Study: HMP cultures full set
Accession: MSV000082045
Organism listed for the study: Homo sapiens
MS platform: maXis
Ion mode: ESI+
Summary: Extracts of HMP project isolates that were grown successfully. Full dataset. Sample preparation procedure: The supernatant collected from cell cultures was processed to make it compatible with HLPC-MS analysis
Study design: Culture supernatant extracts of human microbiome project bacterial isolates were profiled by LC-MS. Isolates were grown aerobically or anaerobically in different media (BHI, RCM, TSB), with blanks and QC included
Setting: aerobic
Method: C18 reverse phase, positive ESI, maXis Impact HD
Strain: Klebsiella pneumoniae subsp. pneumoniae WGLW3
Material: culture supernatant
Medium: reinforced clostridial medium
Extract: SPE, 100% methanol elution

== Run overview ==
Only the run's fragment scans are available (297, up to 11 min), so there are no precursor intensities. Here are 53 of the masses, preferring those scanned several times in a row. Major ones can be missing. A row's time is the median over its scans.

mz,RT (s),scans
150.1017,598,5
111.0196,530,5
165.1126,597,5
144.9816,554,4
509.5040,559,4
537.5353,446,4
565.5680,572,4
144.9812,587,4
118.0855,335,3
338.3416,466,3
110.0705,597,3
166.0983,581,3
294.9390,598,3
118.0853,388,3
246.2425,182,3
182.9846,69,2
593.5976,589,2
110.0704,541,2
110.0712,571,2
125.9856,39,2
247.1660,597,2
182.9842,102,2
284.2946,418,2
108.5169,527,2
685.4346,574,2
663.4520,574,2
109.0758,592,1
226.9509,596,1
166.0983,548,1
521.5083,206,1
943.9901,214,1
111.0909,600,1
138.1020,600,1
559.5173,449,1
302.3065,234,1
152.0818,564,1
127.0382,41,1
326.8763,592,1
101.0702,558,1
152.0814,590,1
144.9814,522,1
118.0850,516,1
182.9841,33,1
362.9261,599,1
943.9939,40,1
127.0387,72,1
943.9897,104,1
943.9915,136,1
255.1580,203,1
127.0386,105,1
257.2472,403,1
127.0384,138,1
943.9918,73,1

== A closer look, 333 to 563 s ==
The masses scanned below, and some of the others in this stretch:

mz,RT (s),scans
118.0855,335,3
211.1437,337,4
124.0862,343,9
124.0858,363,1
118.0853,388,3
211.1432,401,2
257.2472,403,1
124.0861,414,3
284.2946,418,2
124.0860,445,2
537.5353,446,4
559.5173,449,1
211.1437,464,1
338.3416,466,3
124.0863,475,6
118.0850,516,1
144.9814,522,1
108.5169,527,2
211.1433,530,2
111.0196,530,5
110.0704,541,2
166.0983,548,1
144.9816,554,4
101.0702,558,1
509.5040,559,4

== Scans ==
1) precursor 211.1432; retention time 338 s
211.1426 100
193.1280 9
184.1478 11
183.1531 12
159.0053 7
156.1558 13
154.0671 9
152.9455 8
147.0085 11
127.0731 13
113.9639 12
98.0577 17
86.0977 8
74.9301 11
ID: Best ion formula, uncertain: C11H19N2O2+.

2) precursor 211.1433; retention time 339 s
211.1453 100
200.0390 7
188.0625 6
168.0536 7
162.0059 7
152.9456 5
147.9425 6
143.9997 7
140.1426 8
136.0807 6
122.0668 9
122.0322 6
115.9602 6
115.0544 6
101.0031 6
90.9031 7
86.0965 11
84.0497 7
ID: Ion formula C11H19N2O2+; adduct and structure open. A better scan would help confirm this.

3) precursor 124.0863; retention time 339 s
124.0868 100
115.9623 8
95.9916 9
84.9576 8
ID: Best ion formula, uncertain: C6H10N3+. A better scan would help confirm this.

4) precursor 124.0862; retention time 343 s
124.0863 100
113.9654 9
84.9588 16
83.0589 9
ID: Ion formula C6H10N3+; adduct and structure open. A better scan would help confirm this.

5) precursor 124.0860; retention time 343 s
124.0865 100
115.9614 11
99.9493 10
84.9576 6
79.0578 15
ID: Best ion formula, uncertain: C6H10N3+. A better scan would help confirm this.

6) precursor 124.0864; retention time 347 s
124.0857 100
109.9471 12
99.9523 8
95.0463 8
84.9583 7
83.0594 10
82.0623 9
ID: Best ion formula, uncertain: C6H10N3+.

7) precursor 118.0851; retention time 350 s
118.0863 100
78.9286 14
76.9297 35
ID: Best ion formula, uncertain: C5H12NO2+.

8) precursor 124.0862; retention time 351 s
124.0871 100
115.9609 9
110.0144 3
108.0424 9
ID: Best ion formula, uncertain: C6H10N3+. A better scan would help confirm this.

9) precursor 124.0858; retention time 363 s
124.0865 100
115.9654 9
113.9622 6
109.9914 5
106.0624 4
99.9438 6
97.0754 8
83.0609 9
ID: Best ion formula, uncertain: C6H10N3+. A better scan would help confirm this.

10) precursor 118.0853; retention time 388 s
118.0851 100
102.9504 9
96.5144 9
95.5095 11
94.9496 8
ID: Best ion formula, uncertain: C5H12NO2+. A better scan would help confirm this.

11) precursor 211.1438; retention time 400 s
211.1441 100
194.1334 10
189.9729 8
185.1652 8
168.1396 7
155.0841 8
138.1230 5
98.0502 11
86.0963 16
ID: Likely formula C11H18N2O2 ([M+H]+, ion C11H19N2O2+).

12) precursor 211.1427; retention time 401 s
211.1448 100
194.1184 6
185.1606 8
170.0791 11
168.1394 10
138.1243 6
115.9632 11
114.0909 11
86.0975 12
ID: Ion formula C11H19N2O2+; adduct and structure open. A better scan would help confirm this.

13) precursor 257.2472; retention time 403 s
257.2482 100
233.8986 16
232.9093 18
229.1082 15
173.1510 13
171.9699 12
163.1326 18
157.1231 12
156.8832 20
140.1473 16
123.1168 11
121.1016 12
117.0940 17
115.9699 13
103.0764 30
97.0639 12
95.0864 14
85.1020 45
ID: Best ion formula, uncertain: C16H33O2+.

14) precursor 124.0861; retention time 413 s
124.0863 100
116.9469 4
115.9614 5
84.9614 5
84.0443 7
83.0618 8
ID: Best ion formula, uncertain: C6H10N3+. A better scan would help confirm this.

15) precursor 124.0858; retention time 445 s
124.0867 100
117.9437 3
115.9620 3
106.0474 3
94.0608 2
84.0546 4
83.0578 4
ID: Best ion formula, uncertain: C6H10N3+. A better scan would help confirm this.

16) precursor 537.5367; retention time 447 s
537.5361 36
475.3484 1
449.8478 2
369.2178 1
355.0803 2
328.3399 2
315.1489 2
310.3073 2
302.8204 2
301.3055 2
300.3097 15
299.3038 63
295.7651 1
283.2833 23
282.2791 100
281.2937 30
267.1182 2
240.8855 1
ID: Tentatively N-[2-(hexadecanoylamino)ethyl]hexadecanamide, CCCCCCCCCCCCCCCC(=O)NCCNC(=O)CCCCCCCCCCCCCCC or a related isomer (C34H68N2O2, [M+H]+). Class: Fatty Acyls.
Peak formulas, by exact mass: 281.2937 = C18H37N2+ | 282.2791 = C18H36NO+ | 299.3038 = C18H39N2O+ | 537.5361 = C34H69N2O2+ (precursor)

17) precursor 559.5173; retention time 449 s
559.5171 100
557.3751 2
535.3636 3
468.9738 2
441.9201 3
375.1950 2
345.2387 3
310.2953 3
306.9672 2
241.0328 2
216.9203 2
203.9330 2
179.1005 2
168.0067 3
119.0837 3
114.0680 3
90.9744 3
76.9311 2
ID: Appears at about the same time as scan 16, and together they fit one molecule, C34H68N2O2, as [M+H]+ there and [M+Na]+ here. So this ion is probably C34H68N2NaO2+.

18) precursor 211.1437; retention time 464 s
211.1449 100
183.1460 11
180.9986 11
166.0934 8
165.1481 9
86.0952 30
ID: Likely formula C11H18N2O2 ([M+H]+, ion C11H19N2O2+).

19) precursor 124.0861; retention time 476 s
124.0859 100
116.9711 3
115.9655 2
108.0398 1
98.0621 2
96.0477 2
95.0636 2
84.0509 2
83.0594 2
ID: Ion formula C6H10N3+; adduct and structure open. A better scan would help confirm this.

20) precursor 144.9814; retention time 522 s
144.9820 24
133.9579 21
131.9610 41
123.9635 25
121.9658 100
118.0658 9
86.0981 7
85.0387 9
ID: Reads as inorganic or metal-containing ion.

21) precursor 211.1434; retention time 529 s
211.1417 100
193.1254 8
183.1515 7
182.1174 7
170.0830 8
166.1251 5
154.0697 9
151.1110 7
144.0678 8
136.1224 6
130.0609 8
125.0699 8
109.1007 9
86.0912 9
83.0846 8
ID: Ion formula C11H19N2O2+; adduct and structure open. A better scan would help confirm this.

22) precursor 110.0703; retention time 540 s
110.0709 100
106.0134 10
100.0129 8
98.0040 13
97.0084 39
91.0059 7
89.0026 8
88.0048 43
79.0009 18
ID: Likely formula C5H7N3 ([M+H]+, ion C5H8N3+).

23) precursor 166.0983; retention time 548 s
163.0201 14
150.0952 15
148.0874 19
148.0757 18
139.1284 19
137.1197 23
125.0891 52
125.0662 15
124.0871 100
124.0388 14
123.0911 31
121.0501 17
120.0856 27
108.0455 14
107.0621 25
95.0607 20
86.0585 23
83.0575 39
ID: Ion formula C8H12N3O+; adduct and structure open. A better scan would help confirm this.

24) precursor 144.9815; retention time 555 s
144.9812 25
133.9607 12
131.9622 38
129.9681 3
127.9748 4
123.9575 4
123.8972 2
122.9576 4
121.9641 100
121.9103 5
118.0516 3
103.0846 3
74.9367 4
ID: Reads as inorganic or metal-containing ion.

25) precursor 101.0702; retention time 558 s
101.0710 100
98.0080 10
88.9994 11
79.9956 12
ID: Best ion formula, uncertain: C4H9N2O+. A better scan would help confirm this.

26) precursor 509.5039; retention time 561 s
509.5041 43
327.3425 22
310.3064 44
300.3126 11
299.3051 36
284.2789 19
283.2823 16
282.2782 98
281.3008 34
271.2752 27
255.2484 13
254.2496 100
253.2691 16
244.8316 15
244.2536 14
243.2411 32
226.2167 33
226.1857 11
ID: Ion formula C32H65N2O2+; adduct and structure open. A better scan would help confirm this.

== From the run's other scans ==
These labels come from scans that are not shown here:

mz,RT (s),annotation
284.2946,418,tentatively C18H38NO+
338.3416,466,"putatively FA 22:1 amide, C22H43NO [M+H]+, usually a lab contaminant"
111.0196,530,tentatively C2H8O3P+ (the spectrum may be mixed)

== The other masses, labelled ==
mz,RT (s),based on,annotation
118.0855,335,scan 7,tentatively C5H12NO2+
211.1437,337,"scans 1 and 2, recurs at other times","tentatively C11H19N2O2+ (perhaps background, or a peak's tail)"
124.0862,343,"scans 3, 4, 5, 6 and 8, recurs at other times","tentatively C6H10N3+ (perhaps background, or a peak's tail)"
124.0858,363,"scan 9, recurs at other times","tentatively C6H10N3+ (perhaps background, or a peak's tail)"
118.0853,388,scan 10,tentatively C5H12NO2+
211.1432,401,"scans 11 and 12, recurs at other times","probably C11H18N2O2 [M+H]+ (perhaps background, or a peak's tail)"
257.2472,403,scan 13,tentatively C16H33O2+
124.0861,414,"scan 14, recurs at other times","tentatively C6H10N3+ (perhaps background, or a peak's tail)"
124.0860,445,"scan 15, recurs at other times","tentatively C6H10N3+ (perhaps background, or a peak's tail)"
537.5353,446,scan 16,"tentatively N-[2-(hexadecanoylamino)ethyl]hexadecanamide or an isomer, C34H68N2O2 [M+H]+, usually a lab contaminant"
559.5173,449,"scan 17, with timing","probably [M+Na]+ of the molecule that gives 537.5353 (tentatively N-[2-(hexadecanoylamino)ethyl]hexadecanamide or an isomer), usually a lab contaminant"
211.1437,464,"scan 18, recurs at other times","probably C11H18N2O2 [M+H]+ (perhaps background, or a peak's tail)"
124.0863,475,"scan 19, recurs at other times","probably C6H10N3+ (perhaps background, or a peak's tail)"
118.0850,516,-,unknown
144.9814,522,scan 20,probably an inorganic or metal-containing ion
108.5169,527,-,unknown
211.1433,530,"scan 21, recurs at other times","probably C11H19N2O2+ (perhaps background, or a peak's tail)"
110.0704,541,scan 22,probably C5H7N3 [M+H]+
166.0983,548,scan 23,probably C8H12N3O+
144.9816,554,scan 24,probably an inorganic or metal-containing ion
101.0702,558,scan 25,tentatively C4H9N2O+
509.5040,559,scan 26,probably C32H65N2O2+

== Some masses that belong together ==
- At 446 s, 2 masses probably come from one molecule, tentatively N-[2-(hexadecanoylamino)ethyl]hexadecanamide or an isomer (C34H68N2O2), usually a lab contaminant: 537.5353 [M+H]+ and 559.5173 [M+Na]+.